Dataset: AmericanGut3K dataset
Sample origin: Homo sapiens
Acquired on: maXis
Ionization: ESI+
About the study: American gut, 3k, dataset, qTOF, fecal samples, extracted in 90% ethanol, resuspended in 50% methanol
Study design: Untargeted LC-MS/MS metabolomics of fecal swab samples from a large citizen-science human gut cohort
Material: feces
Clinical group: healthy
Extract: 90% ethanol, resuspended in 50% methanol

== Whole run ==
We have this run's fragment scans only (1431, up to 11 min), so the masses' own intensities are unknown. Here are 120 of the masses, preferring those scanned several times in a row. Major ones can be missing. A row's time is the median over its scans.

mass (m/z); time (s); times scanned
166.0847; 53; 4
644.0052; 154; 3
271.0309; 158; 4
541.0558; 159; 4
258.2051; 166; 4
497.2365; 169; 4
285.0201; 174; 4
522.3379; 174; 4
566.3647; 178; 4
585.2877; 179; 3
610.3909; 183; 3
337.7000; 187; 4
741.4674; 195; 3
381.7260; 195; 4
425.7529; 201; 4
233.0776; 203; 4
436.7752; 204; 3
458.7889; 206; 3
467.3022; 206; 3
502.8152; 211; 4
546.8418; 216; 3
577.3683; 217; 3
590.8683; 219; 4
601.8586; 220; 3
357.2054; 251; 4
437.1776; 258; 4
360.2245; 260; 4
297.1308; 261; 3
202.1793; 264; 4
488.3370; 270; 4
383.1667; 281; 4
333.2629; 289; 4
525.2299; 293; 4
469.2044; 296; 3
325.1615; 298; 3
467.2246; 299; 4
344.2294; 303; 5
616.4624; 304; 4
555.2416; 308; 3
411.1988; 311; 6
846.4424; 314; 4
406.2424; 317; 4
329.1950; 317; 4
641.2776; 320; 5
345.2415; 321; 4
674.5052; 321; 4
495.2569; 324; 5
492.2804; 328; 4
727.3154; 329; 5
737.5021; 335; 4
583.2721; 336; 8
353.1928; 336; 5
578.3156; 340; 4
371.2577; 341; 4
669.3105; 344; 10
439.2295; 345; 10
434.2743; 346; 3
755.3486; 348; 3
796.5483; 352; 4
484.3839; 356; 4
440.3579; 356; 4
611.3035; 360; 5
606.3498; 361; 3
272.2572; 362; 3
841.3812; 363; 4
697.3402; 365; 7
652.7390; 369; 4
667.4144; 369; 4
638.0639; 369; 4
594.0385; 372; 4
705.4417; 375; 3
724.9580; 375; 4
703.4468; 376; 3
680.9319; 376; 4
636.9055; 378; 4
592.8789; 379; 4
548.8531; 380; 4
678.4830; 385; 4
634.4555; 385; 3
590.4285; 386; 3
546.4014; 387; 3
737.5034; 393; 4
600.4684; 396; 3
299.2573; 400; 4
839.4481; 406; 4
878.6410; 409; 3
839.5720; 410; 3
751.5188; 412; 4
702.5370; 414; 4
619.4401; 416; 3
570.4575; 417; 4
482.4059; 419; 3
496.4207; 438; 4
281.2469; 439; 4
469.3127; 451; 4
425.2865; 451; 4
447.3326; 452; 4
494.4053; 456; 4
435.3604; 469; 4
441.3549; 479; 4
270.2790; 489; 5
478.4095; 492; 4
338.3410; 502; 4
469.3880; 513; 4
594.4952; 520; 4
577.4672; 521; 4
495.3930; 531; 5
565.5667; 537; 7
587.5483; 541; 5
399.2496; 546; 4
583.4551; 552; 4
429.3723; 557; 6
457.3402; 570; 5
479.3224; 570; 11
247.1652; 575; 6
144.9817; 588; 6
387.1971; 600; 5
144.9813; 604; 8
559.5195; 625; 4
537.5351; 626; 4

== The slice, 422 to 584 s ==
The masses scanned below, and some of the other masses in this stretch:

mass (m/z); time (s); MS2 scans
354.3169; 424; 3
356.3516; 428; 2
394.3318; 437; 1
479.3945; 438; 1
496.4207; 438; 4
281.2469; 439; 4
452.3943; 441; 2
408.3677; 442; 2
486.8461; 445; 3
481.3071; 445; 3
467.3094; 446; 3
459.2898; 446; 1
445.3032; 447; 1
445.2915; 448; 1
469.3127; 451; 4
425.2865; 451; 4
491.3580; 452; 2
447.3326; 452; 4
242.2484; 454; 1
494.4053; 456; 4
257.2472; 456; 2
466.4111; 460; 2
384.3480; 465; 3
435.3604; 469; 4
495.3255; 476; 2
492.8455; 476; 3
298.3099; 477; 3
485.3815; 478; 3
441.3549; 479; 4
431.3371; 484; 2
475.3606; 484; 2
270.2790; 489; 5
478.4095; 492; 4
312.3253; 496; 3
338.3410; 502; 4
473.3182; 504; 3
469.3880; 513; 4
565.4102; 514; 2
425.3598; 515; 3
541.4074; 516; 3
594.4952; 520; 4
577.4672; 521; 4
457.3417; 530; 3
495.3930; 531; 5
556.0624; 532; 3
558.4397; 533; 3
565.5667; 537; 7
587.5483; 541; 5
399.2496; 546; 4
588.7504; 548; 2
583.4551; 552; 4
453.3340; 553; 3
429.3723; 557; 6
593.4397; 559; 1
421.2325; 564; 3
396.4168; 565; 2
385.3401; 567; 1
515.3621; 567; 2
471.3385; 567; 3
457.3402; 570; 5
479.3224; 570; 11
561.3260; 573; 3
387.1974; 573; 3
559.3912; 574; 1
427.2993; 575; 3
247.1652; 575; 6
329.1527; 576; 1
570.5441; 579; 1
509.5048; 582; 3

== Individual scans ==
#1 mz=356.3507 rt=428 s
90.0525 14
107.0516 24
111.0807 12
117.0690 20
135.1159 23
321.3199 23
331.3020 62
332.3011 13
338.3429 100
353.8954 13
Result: Tentative composition C22H46NO2+.

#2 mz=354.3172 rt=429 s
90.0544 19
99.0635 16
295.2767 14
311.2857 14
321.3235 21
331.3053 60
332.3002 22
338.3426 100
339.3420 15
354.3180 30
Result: Fragments with one fitting formula: 90.0544 C3H8NO2+.

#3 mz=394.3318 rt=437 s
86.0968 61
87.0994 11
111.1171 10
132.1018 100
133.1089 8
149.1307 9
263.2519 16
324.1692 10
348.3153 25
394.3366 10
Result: Likely the lipid FA 18:2 amide of leucine (C24H43NO3, [M+H]+).
Peak formulas, by exact mass: 86.0968: C5H12N+; 111.1171: C8H15+; 132.1018: C6H14NO2+

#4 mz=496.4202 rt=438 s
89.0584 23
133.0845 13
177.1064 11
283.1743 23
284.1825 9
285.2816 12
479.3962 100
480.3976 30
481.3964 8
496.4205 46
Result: Likely formula C26H54O7 ([M+NH4]+, ion C26H58NO7+). A better scan would help confirm this.
Peak formulas, by exact mass: 283.1743: C12H27O7+; 479.3962: C26H55O7+ (NH3 lost); 496.4205: precursor
Ranked candidates for C26H54O7 [M+NH4]+: 24% 3,6,9,12,15,18-Hexaoxadotriacontan-1-ol, CCCCCCCCCCCCCCOCCOCCOCCOCCOCCOCCO; 76% something else

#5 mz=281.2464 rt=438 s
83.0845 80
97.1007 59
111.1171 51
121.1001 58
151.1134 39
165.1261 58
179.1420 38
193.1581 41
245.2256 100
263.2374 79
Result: Likely formula C18H32O2 ([M+H]+, ion C18H33O2+). Class: Fatty Acyls.
Peak formulas, by exact mass: 83.0845: C6H11+ (C12H22O2 lost); 97.1007: C7H13+ (C11H20O2 lost); 111.1171: C8H15+ (C10H18O2 lost); 121.1001: C9H13+ (C9H20O2 lost); 165.1261: C11H17O+ (C7H16O lost); 179.1420: C12H19O+ (C6H14O lost); 193.1581: C13H21O+ (C5H12O lost); 245.2256: C18H29+ (2 H2O lost); 263.2374: C18H31O+ (H2O lost)

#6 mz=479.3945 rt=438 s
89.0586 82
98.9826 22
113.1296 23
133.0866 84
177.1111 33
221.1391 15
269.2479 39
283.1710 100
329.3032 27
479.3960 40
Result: Comes out with scan 4, and together they fit one molecule, C26H54O7, as [M+NH4]+ there and [M+H]+ here. That would make the ion C26H55O7+.
Peak formulas, by exact mass: 329.3032: C20H41O3+ (C6H14O4 lost); 479.3960: precursor
Ranked candidates for C26H54O7 [M+H]+: 47% 3,6,9,12,15,18-Hexaoxadotriacontan-1-ol, CCCCCCCCCCCCCCOCCOCCOCCOCCOCCOCCO; 53% something else

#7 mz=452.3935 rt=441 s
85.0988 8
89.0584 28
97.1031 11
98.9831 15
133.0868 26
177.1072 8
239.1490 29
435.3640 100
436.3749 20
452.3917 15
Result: Tentative composition C24H54NO6+. Another ion of the same compound would help confirm this.

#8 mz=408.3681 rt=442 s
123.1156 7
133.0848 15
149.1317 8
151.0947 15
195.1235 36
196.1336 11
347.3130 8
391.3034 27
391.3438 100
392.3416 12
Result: Tentative composition C22H50NO5+. A better scan would help confirm this.

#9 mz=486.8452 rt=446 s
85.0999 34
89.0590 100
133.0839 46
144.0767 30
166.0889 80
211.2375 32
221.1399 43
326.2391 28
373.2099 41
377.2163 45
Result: Fragments with one fitting formula: 89.0590 C4H9O2+. Often a marker: 89.0590 (polyethylene glycol unit); isomers are possible.

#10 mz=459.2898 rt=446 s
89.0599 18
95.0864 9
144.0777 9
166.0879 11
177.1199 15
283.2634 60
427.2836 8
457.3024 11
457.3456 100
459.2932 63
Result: Fragments with one fitting formula: 89.0599 C4H9O2+. Often a marker: 89.0599 (polyethylene glycol unit); isomers are possible.

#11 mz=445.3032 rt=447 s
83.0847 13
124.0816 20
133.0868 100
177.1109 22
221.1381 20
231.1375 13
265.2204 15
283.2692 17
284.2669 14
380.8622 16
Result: Fragments with one fitting formula: 83.0847 C6H11+.

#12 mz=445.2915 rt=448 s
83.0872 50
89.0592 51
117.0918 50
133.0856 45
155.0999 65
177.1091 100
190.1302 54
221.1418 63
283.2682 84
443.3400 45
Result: Fragments with one fitting formula: 89.0592 C4H9O2+. Often a marker: 89.0592 (polyethylene glycol unit); isomers are possible.

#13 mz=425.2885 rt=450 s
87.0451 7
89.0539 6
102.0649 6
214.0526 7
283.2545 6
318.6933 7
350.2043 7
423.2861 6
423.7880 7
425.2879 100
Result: Tentative composition C22H42NaO6+. A better scan would help confirm this.

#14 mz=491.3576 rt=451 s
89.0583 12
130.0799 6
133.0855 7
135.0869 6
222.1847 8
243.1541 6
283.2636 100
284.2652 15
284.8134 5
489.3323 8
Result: Tentatively CCCCCCCCCCCCCCCC(=O)OCCOCCOCCOCCOCC(=O)O or a related isomer (C26H50O8, [M+H]+). A better scan would help confirm this.
Peak formulas, by exact mass: 133.0855: C6H13O3+; 283.2636: C18H35O2+

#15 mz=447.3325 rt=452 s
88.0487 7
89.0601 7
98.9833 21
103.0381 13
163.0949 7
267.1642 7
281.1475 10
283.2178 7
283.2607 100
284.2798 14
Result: Tentative composition C24H47O7+. A better scan would help confirm this.
Peak formulas, by exact mass: 103.0381: C4H7O3+; 283.2607: C18H35O2+ (C6H12O5 lost)
Ranked candidates for C24H46O7 [M+H]+: 15% 2-[2-[2-(2-hexadecanoyloxyethoxy)ethoxy]ethoxy]acetic acid, CCCCCCCCCCCCCCCC(=O)OCCOCCOCCOCC(=O)O; 3% CCCCCCC(O)CCCCCCCCCCC(=O)OC(CO)C1OCC(O)C1O; 3% CCCCCCCCCCCCCCCC(=O)OCCOCC(O)C1OCC(O)C1O; 79% something else

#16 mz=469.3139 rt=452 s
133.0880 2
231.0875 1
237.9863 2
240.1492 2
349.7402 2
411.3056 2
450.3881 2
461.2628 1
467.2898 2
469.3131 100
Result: Tentative composition C26H45O7+. A better scan would help confirm this.

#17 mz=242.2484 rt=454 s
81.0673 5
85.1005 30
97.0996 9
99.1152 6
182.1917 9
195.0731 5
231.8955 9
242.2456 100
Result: The ion is C15H32NO+. A better scan would help confirm this.

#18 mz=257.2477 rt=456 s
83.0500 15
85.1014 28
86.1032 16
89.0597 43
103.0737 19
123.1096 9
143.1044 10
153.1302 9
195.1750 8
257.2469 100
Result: Likely formula C16H32O2 ([M+H]+, ion C16H33O2+).

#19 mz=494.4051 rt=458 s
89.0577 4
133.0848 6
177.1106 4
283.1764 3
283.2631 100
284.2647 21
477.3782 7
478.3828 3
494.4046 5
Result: The ion is C26H56NO7+. Much of the strong signal is not assigned to this ion.

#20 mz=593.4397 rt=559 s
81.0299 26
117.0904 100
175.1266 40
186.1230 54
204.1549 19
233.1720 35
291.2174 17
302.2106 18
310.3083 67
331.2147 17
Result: Tentative composition C30H61N2O9+. A better scan would help confirm this.

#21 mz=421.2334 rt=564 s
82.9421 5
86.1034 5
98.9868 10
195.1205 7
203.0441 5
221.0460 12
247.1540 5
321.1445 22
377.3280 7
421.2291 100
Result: Likely Tri(butoxyethyl)phosphate, CCCCOCCOP(=O)(OCCOCCCC)OCCOCCCC (C18H39O7P, [M+Na]+).

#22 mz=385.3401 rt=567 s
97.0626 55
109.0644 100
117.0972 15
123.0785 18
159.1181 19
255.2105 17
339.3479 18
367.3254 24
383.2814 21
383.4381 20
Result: Not annotated.

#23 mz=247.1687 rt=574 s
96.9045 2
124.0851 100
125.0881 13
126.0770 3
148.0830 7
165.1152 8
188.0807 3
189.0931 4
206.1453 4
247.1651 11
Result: Tentative composition C16H23O2+. A better scan would help confirm this. Much of the strong signal is not assigned to this ion.

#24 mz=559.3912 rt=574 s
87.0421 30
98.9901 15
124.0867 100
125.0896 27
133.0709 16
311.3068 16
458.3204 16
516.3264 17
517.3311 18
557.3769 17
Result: No annotation.

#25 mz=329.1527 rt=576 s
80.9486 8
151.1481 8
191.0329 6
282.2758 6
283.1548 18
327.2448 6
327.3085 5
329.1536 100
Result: Tentative composition C15H25N2O4S+.

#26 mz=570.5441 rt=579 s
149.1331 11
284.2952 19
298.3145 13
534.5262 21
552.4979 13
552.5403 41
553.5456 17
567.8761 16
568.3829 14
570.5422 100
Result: The ion is C35H72NO4+.

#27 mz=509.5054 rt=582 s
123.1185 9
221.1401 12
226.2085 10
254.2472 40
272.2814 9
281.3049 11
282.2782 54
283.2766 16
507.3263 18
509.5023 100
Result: Tentative composition C32H65N2O2+. A better scan would help confirm this.

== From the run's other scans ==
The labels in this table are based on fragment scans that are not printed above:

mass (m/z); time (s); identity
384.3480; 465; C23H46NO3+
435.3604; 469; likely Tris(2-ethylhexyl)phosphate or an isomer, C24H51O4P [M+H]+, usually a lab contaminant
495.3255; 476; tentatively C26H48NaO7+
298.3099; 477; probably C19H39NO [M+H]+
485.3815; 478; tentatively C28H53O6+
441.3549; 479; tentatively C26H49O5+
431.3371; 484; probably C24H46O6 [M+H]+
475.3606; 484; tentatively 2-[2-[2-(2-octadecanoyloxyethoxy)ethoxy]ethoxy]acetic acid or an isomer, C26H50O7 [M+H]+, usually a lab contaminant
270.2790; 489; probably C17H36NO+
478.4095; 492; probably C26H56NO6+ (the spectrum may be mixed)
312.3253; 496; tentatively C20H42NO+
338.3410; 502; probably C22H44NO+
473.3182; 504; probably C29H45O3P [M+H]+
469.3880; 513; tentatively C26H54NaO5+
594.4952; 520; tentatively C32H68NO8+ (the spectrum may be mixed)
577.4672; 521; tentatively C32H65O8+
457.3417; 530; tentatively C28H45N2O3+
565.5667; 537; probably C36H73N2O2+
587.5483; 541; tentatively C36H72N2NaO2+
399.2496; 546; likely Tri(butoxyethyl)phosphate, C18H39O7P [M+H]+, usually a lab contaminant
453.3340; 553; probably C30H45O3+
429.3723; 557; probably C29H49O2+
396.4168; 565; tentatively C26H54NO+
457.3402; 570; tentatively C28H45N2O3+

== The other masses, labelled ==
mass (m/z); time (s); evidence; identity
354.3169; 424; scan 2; not assigned
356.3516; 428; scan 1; tentatively C22H46NO2+
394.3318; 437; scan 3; likely FA 18:2 amide of leucine, C24H43NO3 [M+H]+
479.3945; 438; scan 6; probably C26H54O7 [M+H]+
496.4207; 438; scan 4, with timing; probably [M+NH4]+ of the molecule that gives 479.3945 (C26H54O7)
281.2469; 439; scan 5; probably C18H32O2 [M+H]+
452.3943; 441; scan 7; tentatively C24H54NO6+
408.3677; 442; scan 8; tentatively C22H50NO5+
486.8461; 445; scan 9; not assigned
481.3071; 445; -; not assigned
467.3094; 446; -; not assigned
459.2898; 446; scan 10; not assigned
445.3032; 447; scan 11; not assigned
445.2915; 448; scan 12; not assigned
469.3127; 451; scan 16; tentatively C26H45O7+
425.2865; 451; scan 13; tentatively C22H42NaO6+
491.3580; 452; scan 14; tentatively CCCCCCCCCCCCCCCC(=O)OCCOCCOCCOCCOCC(=O)O or an isomer, C26H50O8 [M+H]+, usually a lab contaminant
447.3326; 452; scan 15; tentatively C24H47O7+
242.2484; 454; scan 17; probably C15H32NO+
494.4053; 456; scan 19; probably C26H56NO7+ (the spectrum may be mixed)
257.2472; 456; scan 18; probably C16H32O2 [M+H]+
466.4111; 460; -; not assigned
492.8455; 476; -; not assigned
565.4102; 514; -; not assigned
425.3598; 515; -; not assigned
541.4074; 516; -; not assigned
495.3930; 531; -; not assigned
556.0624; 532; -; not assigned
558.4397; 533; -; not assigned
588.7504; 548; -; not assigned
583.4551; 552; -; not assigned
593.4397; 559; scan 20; tentatively C30H61N2O9+
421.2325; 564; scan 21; likely Tri(butoxyethyl)phosphate, C18H39O7P [M+Na]+, usually a lab contaminant
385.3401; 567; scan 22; not assigned
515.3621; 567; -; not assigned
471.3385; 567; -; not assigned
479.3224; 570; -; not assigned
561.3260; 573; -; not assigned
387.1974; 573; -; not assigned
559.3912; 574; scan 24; not assigned
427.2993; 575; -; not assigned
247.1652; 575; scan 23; tentatively C16H23O2+ (the spectrum may be mixed)
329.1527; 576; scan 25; tentatively C15H25N2O4S+
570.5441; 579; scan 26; probably C35H72NO4+
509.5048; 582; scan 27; tentatively C32H65N2O2+

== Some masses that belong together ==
- At 438 s, 2 masses probably come from one molecule, C26H54O7: 479.3945 [M+H]+ and 496.4207 [M+NH4]+.